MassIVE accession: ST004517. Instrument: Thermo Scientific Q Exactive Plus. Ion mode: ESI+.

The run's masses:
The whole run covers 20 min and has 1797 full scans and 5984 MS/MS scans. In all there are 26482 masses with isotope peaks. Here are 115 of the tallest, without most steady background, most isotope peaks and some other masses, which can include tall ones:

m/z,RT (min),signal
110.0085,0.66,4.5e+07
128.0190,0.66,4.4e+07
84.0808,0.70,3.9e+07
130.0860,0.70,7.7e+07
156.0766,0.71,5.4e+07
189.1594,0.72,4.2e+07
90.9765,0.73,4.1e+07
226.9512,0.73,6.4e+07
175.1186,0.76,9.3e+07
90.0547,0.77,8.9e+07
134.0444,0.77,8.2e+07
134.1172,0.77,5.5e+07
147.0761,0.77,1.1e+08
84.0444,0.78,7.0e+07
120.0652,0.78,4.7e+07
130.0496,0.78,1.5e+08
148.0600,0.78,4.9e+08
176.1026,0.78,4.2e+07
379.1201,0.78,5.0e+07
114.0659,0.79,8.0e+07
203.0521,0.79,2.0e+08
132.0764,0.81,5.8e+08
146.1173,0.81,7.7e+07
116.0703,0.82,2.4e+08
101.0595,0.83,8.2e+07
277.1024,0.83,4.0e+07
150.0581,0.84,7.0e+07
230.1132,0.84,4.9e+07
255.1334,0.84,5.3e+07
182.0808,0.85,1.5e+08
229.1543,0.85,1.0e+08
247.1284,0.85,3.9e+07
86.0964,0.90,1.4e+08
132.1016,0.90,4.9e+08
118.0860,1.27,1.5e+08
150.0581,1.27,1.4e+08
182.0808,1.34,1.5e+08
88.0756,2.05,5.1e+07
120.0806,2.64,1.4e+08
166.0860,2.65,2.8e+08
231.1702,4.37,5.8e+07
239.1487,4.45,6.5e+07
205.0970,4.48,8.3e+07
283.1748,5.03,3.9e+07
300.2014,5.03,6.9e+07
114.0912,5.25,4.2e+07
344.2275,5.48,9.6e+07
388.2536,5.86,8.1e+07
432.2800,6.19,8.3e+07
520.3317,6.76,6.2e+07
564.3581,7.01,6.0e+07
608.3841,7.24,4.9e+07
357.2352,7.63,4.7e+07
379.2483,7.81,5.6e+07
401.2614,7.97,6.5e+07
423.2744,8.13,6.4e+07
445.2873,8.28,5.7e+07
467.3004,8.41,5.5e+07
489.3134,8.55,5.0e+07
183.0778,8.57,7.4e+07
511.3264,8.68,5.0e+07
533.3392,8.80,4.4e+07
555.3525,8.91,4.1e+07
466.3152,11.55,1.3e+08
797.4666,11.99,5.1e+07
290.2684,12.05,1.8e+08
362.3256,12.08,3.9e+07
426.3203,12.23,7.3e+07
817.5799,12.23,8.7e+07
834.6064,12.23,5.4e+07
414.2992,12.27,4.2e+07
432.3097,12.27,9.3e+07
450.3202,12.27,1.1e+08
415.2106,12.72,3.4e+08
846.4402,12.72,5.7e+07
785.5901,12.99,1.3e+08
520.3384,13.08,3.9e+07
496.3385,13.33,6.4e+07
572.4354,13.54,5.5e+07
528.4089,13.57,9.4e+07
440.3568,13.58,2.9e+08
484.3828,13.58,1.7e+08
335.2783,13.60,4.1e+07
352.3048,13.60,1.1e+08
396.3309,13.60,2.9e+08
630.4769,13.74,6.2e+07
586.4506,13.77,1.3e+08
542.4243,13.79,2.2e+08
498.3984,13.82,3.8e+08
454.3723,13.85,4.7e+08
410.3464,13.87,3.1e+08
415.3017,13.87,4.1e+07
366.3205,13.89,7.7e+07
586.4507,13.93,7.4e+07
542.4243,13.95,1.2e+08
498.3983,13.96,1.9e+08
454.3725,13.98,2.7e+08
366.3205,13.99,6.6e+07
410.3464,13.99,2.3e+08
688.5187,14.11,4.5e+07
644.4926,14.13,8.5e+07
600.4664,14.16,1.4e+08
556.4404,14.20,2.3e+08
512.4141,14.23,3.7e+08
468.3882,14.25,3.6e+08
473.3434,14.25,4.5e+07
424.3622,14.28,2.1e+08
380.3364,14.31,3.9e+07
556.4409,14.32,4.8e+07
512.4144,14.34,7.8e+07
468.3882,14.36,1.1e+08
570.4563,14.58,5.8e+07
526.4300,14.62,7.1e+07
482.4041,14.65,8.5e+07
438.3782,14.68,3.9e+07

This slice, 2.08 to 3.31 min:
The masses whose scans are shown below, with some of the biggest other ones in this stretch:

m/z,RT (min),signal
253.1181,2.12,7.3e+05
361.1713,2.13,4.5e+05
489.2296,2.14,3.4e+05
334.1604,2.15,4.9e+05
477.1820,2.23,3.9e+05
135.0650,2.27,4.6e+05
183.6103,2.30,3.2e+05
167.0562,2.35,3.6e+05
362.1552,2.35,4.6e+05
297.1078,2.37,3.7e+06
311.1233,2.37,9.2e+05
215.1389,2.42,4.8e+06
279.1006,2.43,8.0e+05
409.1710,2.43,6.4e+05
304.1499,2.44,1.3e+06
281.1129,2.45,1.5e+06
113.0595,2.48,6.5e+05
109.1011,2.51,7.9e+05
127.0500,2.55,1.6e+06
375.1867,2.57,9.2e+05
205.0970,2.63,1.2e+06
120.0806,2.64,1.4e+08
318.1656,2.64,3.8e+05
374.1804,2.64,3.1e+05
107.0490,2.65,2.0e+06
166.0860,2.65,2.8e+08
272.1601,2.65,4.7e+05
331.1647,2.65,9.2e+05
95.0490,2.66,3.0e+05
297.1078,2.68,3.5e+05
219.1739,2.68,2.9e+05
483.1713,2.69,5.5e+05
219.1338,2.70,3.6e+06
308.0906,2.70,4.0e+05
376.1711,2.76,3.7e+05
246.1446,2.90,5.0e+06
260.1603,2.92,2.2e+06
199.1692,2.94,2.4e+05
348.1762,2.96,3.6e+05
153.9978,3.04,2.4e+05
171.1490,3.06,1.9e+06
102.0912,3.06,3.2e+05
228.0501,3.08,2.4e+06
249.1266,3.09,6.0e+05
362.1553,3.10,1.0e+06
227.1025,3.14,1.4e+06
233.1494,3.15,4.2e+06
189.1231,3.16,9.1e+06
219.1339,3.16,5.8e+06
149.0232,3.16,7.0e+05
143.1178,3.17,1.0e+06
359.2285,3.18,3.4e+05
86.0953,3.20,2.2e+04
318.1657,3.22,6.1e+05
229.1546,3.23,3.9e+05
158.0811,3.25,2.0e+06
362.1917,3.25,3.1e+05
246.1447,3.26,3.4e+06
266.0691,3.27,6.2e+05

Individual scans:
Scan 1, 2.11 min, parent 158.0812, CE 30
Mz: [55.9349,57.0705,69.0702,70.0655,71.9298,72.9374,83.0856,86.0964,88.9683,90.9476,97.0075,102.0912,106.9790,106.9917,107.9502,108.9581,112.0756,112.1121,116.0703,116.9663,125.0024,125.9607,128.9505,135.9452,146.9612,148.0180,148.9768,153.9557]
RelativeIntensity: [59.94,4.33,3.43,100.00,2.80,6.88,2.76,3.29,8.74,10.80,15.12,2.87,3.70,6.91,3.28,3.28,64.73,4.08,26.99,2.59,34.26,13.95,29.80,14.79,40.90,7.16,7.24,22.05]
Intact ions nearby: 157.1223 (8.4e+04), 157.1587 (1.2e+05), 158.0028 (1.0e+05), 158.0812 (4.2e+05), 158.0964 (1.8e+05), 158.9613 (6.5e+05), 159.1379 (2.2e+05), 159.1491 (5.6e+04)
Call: [M+H]+ of C7H11NO3; best candidate, uncertain: N-acetylproline, CC(=O)N1CCCC1C(=O)O. The spectrum may be mixed.

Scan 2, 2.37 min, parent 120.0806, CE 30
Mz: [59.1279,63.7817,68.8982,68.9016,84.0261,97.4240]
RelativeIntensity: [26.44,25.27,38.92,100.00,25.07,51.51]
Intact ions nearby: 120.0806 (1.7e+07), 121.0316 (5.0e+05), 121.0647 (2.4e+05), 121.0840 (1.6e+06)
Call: Tentative composition C8H10N+. Possibly formed in the source. Some main peaks are unassigned, so the spectrum may be mixed.

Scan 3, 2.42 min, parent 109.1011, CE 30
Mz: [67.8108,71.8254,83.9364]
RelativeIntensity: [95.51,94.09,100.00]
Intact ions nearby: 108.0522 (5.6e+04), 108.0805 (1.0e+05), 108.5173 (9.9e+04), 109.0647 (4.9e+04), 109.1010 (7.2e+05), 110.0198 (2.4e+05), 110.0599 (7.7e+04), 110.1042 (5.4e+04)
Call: Tentative composition C8H13+. Possibly formed in the source. Some main peaks are unassigned, so the spectrum may be mixed.

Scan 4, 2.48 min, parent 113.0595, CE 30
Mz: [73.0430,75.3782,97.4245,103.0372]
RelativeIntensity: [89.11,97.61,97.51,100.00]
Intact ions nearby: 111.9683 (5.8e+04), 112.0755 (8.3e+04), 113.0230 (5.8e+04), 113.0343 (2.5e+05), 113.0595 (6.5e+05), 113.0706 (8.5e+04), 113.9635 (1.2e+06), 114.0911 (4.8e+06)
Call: Tentative composition C6H9O2+. A better scan would help confirm this. Some main peaks are unassigned, so the spectrum may be mixed.

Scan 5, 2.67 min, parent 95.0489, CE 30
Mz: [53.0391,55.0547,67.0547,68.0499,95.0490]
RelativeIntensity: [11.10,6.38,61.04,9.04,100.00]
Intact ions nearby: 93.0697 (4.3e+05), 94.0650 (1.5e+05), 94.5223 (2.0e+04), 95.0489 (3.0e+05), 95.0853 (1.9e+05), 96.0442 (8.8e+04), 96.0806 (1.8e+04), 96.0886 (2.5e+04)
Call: Likely formula C6H6O ([M+H]+, ion C6H7O+).
Ranked candidates for C6H6O [M+H]+:
- Phenol, Oc1ccccc1 46%
- bicyclo[2.2.0]hex-5-en-2-one, O=C1CC2C=CC12 7%
- hex-3-en-5-yn-2-one, C#CC=CC(C)=O 3%
- not listed 44%
Peak formulas, by exact mass:
- m/z 95.0490 precursor
- m/z 67.0547 C5H7+
- m/z 53.0391 C4H5+

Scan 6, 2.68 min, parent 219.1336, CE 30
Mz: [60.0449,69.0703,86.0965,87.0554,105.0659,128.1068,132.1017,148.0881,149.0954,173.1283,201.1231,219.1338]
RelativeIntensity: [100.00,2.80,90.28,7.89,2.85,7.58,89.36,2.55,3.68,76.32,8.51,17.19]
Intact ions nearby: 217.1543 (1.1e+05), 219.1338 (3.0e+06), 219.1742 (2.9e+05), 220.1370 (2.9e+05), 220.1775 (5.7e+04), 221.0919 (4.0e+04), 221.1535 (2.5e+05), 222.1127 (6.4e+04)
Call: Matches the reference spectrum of Serylleucine. Formula C9H18N2O4, ion [M+H]+, structure NC(CO)C(=O)NC(CC(C)C)C(=O)O. Stereochemistry is not determined. Belongs to Organic acids and derivatives / Carboxylic acids and derivatives.
Peak formulas, by exact mass:
- m/z 219.1338 precursor
- m/z 201.1231 C9H17N2O3+
- m/z 173.1283 C8H17N2O2+
- m/z 132.1017 C6H14NO2+
- m/z 128.1068 C7H14NO+
- m/z 105.0659 C3H9N2O2+
- m/z 87.0554 C3H7N2O+
- m/z 86.0965 C5H12N+
- m/z 69.0703 C5H9+
- m/z 60.0449 C2H6NO+

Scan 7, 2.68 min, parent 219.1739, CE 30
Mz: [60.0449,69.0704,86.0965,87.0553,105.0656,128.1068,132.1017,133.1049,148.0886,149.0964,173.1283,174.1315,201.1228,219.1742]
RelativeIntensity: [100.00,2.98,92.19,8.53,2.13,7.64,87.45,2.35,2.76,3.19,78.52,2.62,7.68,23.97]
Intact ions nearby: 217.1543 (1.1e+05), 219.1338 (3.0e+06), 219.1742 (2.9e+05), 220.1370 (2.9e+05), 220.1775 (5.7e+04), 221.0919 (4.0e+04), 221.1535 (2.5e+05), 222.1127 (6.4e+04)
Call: Unknown. The spectrum may be mixed.

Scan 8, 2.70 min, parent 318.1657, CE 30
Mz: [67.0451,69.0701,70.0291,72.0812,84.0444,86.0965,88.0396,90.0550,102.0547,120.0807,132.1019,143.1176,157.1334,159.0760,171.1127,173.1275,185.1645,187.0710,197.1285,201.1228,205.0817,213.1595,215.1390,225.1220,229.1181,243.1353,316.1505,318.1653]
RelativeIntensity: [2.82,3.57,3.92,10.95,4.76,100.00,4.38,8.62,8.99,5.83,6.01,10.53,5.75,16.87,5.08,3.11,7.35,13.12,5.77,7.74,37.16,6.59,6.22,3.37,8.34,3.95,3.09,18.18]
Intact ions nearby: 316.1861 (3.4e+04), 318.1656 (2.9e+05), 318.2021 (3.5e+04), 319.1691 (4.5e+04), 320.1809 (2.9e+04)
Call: Tentatively Ile-Asp-Ala, CCC(C)C(N)C(=O)NC(CC(=O)O)C(=O)NC(C)C(=O)O or a related isomer (C13H23N3O6, [M+H]+). Likely class: Polypeptides.
Ranked candidates for C13H23N3O6 [M+H]+:
- Ile-Asp-Ala, CCC(C)C(N)C(=O)NC(CC(=O)O)C(=O)NC(C)C(=O)O 37%
- Leu-Asp-Ala, CC(C)CC(N)C(=O)NC(CC(=O)O)C(=O)NC(C)C(=O)O 9%
- not listed 54%
Peak formulas, by exact mass:
- m/z 318.1653 precursor
- m/z 229.1181 C10H17N2O4+
- m/z 215.1390 C10H19N2O3+
- m/z 213.1595 C11H21N2O2+
- m/z 205.0817 C7H13N2O5+
- m/z 201.1228 C9H17N2O3+
- m/z 197.1285 C10H17N2O2+
- m/z 187.0710 C7H11N2O4+
- m/z 185.1645 C10H21N2O+
- m/z 171.1127 C8H15N2O2+
- m/z 159.0760 C6H11N2O3+
- m/z 157.1334 C8H17N2O+
- m/z 143.1176 C7H15N2O+
- m/z 132.1019 C6H14NO2+
- m/z 120.0807 C8H10N+
- m/z 102.0547 C4H8NO2+
- m/z 90.0550 C3H8NO2+
- m/z 88.0396 C3H6NO2+
- m/z 86.0965 C5H12N+
- m/z 84.0444 C4H6NO+
- m/z 72.0812 C4H10N+

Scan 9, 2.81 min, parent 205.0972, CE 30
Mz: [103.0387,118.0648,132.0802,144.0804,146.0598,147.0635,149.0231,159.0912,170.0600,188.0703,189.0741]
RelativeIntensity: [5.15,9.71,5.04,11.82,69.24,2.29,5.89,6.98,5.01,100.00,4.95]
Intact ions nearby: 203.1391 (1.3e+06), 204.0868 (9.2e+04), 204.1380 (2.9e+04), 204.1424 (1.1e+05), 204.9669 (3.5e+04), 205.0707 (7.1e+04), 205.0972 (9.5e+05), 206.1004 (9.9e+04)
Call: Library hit: Tryptophan; C11H12N2O2; [M+H]+; NC(Cc1c[nH]c2ccccc12)C(=O)O. Could also be O=C(O)CNCc1c[nH]c2ccccc12. Class: Indoles and derivatives.
Peak formulas, by exact mass:
- m/z 188.0703 C11H10NO2+
- m/z 170.0600 C11H8NO+
- m/z 159.0912 C10H11N2+
- m/z 146.0598 C9H8NO+
- m/z 144.0804 C10H10N+
- m/z 132.0802 C9H10N+
- m/z 118.0648 C8H8N+

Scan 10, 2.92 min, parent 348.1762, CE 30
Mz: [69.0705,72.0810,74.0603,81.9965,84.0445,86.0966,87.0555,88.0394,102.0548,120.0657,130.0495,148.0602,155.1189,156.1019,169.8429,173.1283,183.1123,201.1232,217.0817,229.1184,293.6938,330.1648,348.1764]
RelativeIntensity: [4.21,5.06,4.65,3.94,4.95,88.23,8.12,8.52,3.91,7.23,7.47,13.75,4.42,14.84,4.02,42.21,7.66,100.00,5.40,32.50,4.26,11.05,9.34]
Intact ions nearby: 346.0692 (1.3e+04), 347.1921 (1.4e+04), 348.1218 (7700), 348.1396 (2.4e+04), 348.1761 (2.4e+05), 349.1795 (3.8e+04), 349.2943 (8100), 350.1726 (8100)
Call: Likely formula C14H25N3O7 ([M+H]+, ion C14H26N3O7+). Likely class: Polypeptides.
Ranked candidates for C14H25N3O7 [M+H]+:
- Leu-Ser-Glu, CC(C)CC(N)C(=O)NC(CO)C(=O)NC(CCC(=O)O)C(=O)O 17%
- not listed 83%
Peak formulas, by exact mass:
- m/z 348.1764 precursor
- m/z 330.1648 C14H24N3O6+
- m/z 229.1184 C10H17N2O4+
- m/z 217.0817 C8H13N2O5+
- m/z 201.1232 C9H17N2O3+
- m/z 183.1123 C9H15N2O2+
- m/z 173.1283 C8H17N2O2+
- m/z 156.1019 C8H14NO2+
- m/z 148.0602 C5H10NO4+
- m/z 130.0495 C5H8NO3+
- m/z 120.0657 C4H10NO3+
- m/z 88.0394 C3H6NO2+
- m/z 87.0555 C3H7N2O+
- m/z 86.0966 C5H12N+
- m/z 84.0445 C4H6NO+
- m/z 74.0603 C3H8NO+
- m/z 72.0810 C4H10N+
- m/z 69.0705 C5H9+

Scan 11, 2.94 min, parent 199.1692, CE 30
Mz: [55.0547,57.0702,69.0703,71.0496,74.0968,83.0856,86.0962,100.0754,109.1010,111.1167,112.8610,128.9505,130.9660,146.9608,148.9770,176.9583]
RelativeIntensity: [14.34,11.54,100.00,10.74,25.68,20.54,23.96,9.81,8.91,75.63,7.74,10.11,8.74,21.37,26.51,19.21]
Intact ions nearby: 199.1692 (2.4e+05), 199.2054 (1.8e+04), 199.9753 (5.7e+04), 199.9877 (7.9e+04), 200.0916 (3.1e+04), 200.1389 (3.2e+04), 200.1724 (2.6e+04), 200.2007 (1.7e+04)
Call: Low-mass fragments fit 111.1167 C8H15+, 109.1010 C8H13+, 83.0856 C6H11+, 71.0496 C4H7O+, 69.0703 C5H9+, 57.0702 C4H9+, 55.0547 C4H7+.

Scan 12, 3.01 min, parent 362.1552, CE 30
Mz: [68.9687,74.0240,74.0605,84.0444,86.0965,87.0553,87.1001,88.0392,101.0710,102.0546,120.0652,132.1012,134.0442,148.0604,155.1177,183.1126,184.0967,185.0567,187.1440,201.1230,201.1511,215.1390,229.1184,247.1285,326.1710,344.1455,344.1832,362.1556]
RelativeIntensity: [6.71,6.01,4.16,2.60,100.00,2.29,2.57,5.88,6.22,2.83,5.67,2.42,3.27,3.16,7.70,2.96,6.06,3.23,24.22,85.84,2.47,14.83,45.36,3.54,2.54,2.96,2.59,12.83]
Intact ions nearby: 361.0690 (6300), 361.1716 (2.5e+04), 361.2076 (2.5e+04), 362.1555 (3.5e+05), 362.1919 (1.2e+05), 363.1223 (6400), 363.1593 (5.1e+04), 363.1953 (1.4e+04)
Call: Likely formula C14H23N3O8 ([M+H]+, ion C14H24N3O8+). Likely class: Peptidomimetics.
Ranked candidates for C14H23N3O8 [M+H]+:
- Asp-Ile-Asp, CCC(C)C(NC(=O)C(N)CC(=O)O)C(=O)NC(CC(=O)O)C(=O)O 10%
- Asp-Leu-Asp, CC(C)CC(NC(=O)C(N)CC(=O)O)C(=O)NC(CC(=O)O)C(=O)O 8%
- CC(C)CC(NC(=O)CC(N)C(=O)O)C(=O)NC(CC(=O)O)C(=O)O (in silico) 4%
- not listed 78%
Peak formulas, by exact mass:
- m/z 362.1556 precursor
- m/z 229.1184 C10H17N2O4+
- m/z 215.1390 C10H19N2O3+
- m/z 201.1230 C9H17N2O3+
- m/z 187.1440 C9H19N2O2+
- m/z 184.0967 C9H14NO3+
- m/z 155.1177 C8H15N2O+
- m/z 120.0652 C4H10NO3+
- m/z 101.0710 C4H9N2O+
- m/z 88.0392 C3H6NO2+
- m/z 86.0965 C5H12N+
- m/z 74.0605 C3H8NO+
- m/z 74.0240 C2H4NO2+

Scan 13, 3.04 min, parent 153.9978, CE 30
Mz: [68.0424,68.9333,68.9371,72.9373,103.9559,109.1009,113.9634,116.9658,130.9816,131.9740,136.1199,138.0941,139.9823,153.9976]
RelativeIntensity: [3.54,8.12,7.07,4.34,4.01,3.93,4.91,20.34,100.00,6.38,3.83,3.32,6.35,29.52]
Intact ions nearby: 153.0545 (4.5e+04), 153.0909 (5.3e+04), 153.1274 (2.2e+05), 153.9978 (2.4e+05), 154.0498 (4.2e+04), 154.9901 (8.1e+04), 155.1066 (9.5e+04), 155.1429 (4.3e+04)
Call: Likely inorganic or metal-containing ion.

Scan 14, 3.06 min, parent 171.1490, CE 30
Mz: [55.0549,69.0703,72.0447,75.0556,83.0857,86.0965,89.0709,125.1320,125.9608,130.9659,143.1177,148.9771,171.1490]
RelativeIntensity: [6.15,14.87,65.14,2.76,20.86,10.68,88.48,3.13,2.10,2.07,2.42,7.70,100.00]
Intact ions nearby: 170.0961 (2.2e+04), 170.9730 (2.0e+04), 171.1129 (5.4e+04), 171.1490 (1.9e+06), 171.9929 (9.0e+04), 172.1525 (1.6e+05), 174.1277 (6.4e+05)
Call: Likely formula C9H18N2O ([M+H]+, ion C9H19N2O+).
Ranked candidates for C9H18N2O [M+H]+:
- 3-Cyclohexyl-1,1-dimethylurea, CN(C)C(=O)NC1CCCCC1 27%
- not listed 73%
Peak formulas, by exact mass:
- m/z 171.1490 precursor
- m/z 89.0709 C3H9N2O+
- m/z 86.0965 C5H12N+
- m/z 83.0857 C6H11+
- m/z 72.0447 C3H6NO+
- m/z 69.0703 C5H9+
- m/z 55.0549 C4H7+

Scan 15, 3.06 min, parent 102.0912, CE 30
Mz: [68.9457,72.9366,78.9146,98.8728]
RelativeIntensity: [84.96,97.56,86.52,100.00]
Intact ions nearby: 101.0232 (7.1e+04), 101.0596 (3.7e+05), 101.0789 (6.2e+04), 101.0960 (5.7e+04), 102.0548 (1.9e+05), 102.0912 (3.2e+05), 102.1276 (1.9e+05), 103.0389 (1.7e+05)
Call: Ion formula C5H12NO+; adduct and structure open. Some main peaks are unassigned, so the spectrum may be mixed. The spectrum may be mixed.

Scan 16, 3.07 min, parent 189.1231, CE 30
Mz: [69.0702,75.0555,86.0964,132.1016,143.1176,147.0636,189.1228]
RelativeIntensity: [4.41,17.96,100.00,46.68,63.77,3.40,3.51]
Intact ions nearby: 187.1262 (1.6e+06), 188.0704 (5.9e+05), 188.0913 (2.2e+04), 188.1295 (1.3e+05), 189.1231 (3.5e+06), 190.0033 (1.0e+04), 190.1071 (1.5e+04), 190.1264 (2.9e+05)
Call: Likely formula C8H16N2O3 ([M+H]+, ion C8H17N2O3+). Likely class: Carboxylic acids and derivatives.
Ranked candidates for C8H16N2O3 [M+H]+:
- Gly-Ile, CCC(C)C(NC(=O)CN)C(=O)O 16%
- Gly-Leu, CC(C)CC(NC(=O)CN)C(=O)O 12%
- not listed 72%
Peak formulas, by exact mass:
- m/z 189.1228 precursor
- m/z 143.1176 C7H15N2O+
- m/z 132.1016 C6H14NO2+
- m/z 86.0964 C5H12N+
- m/z 75.0555 C2H7N2O+
- m/z 69.0702 C5H9+

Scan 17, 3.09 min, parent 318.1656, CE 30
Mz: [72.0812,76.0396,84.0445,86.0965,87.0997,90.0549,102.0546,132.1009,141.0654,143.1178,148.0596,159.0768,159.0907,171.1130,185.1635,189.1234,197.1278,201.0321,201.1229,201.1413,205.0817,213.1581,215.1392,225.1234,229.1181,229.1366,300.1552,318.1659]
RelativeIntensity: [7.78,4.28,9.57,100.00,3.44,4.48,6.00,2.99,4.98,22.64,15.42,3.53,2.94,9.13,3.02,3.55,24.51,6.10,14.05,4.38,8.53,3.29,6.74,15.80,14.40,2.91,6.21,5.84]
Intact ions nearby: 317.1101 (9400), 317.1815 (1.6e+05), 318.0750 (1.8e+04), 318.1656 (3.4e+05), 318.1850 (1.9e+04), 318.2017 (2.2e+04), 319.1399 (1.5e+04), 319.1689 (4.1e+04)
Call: Likely formula C13H23N3O6 ([M+H]+, ion C13H24N3O6+).
Ranked candidates for C13H23N3O6 [M+H]+:
- Leu-Gly-Glu, CC(C)CC(N)C(=O)NCC(=O)NC(CCC(=O)O)C(=O)O 9%
- Ile-Gly-Glu, CCC(C)C(N)C(=O)NCC(=O)NC(CCC(=O)O)C(=O)O 4%
- not listed 87%
Peak formulas, by exact mass:
- m/z 318.1659 precursor
- m/z 300.1552 C13H22N3O5+
- m/z 229.1181 C10H17N2O4+
- m/z 225.1234 C11H17N2O3+
- m/z 215.1392 C10H19N2O3+
- m/z 205.0817 C7H13N2O5+
- m/z 201.1229 C9H17N2O3+
- m/z 197.1278 C10H17N2O2+
- m/z 171.1130 C8H15N2O2+
- m/z 148.0596 C5H10NO4+
- m/z 143.1178 C7H15N2O+
- m/z 141.0654 C6H9N2O2+
- m/z 102.0546 C4H8NO2+
- m/z 90.0549 C3H8NO2+
- m/z 86.0965 C5H12N+
- m/z 84.0445 C4H6NO+
- m/z 76.0396 C2H6NO2+
- m/z 72.0812 C4H10N+

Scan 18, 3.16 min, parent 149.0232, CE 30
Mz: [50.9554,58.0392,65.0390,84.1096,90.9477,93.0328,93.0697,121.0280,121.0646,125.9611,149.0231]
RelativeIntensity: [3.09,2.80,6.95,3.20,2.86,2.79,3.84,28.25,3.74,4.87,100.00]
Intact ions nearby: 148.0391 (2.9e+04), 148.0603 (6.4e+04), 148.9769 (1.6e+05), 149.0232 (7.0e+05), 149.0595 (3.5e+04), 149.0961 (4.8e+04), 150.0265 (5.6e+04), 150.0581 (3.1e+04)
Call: Ion formula C8H5O3+; adduct and structure open.
Peak formulas, by exact mass:
- m/z 149.0231 precursor
- m/z 121.0280 C7H5O2+
- m/z 93.0328 C6H5O+
- m/z 65.0390 C5H5+

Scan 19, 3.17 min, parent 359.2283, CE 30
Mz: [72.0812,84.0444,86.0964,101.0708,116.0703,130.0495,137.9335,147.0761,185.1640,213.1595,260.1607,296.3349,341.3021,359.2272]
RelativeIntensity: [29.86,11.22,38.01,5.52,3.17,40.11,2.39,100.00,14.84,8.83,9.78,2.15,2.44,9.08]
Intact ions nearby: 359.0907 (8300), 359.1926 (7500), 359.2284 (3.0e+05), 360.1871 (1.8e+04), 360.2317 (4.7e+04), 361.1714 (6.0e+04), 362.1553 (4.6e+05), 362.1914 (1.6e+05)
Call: Likely formula C16H30N4O5 ([M+H]+, ion C16H31N4O5+). Likely class: Polypeptides.
Ranked candidates for C16H30N4O5 [M+H]+:
- Val-Leu-Gln, CC(C)CC(NC(=O)C(N)C(C)C)C(=O)NC(CCC(N)=O)C(=O)O 21%
- Val-Ile-Gln, CCC(C)C(NC(=O)C(N)C(C)C)C(=O)NC(CCC(N)=O)C(=O)O 12%
- not listed 67%
Peak formulas, by exact mass:
- m/z 359.2272 precursor
- m/z 260.1607 C11H22N3O4+
- m/z 213.1595 C11H21N2O2+
- m/z 185.1640 C10H21N2O+
- m/z 147.0761 C5H11N2O3+
- m/z 130.0495 C5H8NO3+
- m/z 101.0708 C4H9N2O+
- m/z 86.0964 C5H12N+
- m/z 84.0444 C4H6NO+
- m/z 72.0812 C4H10N+

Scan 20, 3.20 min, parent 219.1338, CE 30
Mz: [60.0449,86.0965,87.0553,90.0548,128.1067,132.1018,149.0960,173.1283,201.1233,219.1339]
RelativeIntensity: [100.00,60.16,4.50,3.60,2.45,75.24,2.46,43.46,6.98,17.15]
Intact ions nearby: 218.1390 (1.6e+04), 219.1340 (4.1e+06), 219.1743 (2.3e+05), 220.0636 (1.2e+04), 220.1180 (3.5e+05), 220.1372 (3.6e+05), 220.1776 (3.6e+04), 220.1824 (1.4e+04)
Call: Serylleucine, C9H18N2O4, [M+H]+, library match (level 2). SMILES CC(C)CC(NC(=O)C(N)CO)C(=O)O A positional isomer or stereoisomer could give the same spectrum. Class: Organic acids and derivatives > Carboxylic acids and derivatives.
Peak formulas, by exact mass:
- m/z 219.1339 precursor
- m/z 201.1233 C9H17N2O3+
- m/z 173.1283 C8H17N2O2+
- m/z 132.1018 C6H14NO2+
- m/z 128.1067 C7H14NO+
- m/z 90.0548 C3H8NO2+
- m/z 87.0553 C3H7N2O+
- m/z 86.0965 C5H12N+
- m/z 60.0449 C2H6NO+

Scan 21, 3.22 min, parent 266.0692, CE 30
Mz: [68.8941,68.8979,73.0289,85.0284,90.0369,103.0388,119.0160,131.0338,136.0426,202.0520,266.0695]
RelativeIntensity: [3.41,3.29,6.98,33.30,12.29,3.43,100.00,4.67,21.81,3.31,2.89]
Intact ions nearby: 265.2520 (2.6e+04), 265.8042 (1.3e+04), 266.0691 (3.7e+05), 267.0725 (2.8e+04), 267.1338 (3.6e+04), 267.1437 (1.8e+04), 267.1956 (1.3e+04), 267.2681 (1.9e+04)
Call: Ranked ion formulas (unconfirmed): C9H16NO6S+ 0.84. Top candidate: [M+H]+ of C9H15NO6S. If C9H16NO6S+: fragments: 136.0426 C4H10NO2S+, 131.0338 C5H7O4+, 119.0160 C4H7O2S+, 90.0369 C3H8NS+, 85.0284 C4H5O2+, 73.0289 C3H5O2+. Mass differences fit C6H8O6 to 90.0369.

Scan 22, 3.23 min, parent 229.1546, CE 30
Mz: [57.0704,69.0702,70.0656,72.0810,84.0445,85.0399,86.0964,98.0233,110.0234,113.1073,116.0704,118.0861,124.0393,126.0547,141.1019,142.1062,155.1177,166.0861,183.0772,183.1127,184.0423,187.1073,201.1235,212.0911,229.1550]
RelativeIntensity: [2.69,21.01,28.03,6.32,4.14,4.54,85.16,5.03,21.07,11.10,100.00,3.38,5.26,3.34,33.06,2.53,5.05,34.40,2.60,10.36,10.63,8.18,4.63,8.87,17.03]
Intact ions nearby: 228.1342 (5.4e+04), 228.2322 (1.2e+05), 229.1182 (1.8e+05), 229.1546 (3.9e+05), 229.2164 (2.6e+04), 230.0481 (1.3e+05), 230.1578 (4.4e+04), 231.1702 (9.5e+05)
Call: Likely formula C11H20N2O3 ([M+H]+, ion C11H21N2O3+). Likely class: Carboxylic acids and derivatives.
Ranked candidates for C11H20N2O3 [M+H]+:
- H-Ile-Pro-OH, CCC(C)C(N)C(=O)N1CCCC1C(=O)O 18%
- Leucylproline, CC(C)CC(N)C(=O)N1CCCC1C(=O)O 10%
- not listed 72%
Peak formulas, by exact mass:
- m/z 229.1550 precursor
- m/z 201.1235 C9H17N2O3+
- m/z 187.1073 C8H15N2O3+
- m/z 183.1127 C9H15N2O2+
- m/z 166.0861 C9H12NO2+
- m/z 155.1177 C8H15N2O+
- m/z 141.1019 C7H13N2O+
- m/z 124.0393 C6H6NO2+
- m/z 116.0704 C5H10NO2+
- m/z 113.1073 C6H13N2+
- m/z 110.0234 C5H4NO2+
- m/z 98.0233 C4H4NO2+
- m/z 86.0964 C5H12N+
- m/z 85.0399 C3H5N2O+
- m/z 84.0445 C4H6NO+
- m/z 72.0810 C4H10N+
- m/z 70.0656 C4H8N+
- m/z 69.0702 C5H9+

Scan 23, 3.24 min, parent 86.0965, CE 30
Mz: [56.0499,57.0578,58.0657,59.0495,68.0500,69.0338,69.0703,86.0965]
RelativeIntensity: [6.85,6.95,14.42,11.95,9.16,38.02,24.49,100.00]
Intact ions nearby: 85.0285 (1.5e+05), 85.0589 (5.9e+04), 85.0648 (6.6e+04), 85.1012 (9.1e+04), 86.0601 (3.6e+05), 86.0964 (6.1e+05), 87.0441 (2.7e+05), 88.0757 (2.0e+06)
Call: Likely formula C5H11N ([M+H]+, ion C5H12N+).

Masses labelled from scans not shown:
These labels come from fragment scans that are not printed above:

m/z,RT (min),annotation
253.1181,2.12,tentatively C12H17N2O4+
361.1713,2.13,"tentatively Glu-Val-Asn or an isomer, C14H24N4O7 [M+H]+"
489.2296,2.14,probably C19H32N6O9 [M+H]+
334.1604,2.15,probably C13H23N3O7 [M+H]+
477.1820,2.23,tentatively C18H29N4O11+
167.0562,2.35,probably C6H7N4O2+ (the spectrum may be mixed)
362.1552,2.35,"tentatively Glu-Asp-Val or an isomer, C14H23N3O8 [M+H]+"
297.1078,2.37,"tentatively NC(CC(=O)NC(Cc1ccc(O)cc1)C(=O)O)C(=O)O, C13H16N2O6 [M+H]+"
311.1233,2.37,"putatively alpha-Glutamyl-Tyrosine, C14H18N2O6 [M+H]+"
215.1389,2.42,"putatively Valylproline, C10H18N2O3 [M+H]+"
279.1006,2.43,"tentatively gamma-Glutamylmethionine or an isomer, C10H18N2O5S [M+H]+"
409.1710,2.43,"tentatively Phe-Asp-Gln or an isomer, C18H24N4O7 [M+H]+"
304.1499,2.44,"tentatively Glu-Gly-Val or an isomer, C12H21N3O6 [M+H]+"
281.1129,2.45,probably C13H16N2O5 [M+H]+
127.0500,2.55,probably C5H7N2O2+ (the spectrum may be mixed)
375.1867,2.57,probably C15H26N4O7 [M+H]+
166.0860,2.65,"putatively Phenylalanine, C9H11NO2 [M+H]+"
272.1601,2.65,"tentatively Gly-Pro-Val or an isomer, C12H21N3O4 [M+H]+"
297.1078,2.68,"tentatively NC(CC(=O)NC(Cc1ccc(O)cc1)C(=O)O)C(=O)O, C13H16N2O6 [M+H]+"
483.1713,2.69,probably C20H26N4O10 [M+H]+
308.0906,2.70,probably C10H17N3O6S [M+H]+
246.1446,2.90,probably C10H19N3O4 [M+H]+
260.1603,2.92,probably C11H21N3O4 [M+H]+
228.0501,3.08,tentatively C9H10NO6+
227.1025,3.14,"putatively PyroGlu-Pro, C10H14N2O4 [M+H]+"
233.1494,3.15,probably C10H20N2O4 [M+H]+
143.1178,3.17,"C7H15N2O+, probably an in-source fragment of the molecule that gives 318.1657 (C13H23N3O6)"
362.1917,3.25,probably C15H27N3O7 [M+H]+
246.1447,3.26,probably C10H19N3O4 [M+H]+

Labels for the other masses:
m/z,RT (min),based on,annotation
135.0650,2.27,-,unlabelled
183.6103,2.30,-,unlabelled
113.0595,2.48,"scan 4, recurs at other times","tentatively C6H9O2+ (the spectrum may be mixed) (perhaps background, or a peak's tail)"
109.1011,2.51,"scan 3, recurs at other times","tentatively C8H13+ (the spectrum may be mixed) (perhaps background, or a peak's tail)"
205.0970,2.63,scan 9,"putatively Tryptophan or an isomer, C11H12N2O2 [M+H]+"
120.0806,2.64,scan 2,tentatively C8H10N+ (the spectrum may be mixed)
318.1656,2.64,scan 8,"tentatively Ile-Asp-Ala or an isomer, C13H23N3O6 [M+H]+"
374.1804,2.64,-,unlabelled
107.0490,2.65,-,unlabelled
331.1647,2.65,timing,probably [2M+H]+ of the molecule that gives 166.0860 (putatively Phenylalanine)
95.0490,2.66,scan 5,probably C6H6O [M+H]+
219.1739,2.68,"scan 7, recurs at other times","unlabelled (perhaps background, or a peak's tail)"
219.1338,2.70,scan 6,"putatively Serylleucine or an isomer, C9H18N2O4 [M+H]+"
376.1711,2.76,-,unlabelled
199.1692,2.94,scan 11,unlabelled
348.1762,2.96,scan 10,probably C14H25N3O7 [M+H]+
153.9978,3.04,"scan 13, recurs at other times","probably an inorganic or metal-containing ion (perhaps background, or a peak's tail)"
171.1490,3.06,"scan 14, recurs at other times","probably C9H18N2O [M+H]+ (perhaps background, or a peak's tail)"
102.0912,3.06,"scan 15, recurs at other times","probably C5H12NO+ (the spectrum may be mixed) (perhaps background, or a peak's tail)"
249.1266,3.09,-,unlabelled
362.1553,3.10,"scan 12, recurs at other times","probably C14H23N3O8 [M+H]+ (perhaps background, or a peak's tail)"
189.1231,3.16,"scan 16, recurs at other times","probably C8H16N2O3 [M+H]+ (perhaps background, or a peak's tail)"
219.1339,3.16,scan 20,"putatively Serylleucine or an isomer, C9H18N2O4 [M+H]+"
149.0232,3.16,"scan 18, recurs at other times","C8H5O3+ (perhaps background, or a peak's tail)"
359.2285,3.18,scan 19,probably C16H30N4O5 [M+H]+
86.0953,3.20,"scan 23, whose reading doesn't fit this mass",unlabelled
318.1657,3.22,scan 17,probably C13H23N3O6 [M+H]+
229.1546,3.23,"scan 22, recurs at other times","probably C11H20N2O3 [M+H]+ (perhaps background, or a peak's tail)"
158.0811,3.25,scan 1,"tentatively N-acetylproline, C7H11NO3 [M+H]+ (the spectrum may be mixed)"
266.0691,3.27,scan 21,unlabelled

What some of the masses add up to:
- At 2.65 min, 2 masses probably come from one molecule, putatively Phenylalanine (C9H11NO2): 166.0860 [M+H]+ and 331.1647 [2M+H]+.
- At 3.22 min, 2 masses probably come from one molecule, C13H23N3O6: 318.1657 [M+H]+ and 143.1178 fragment.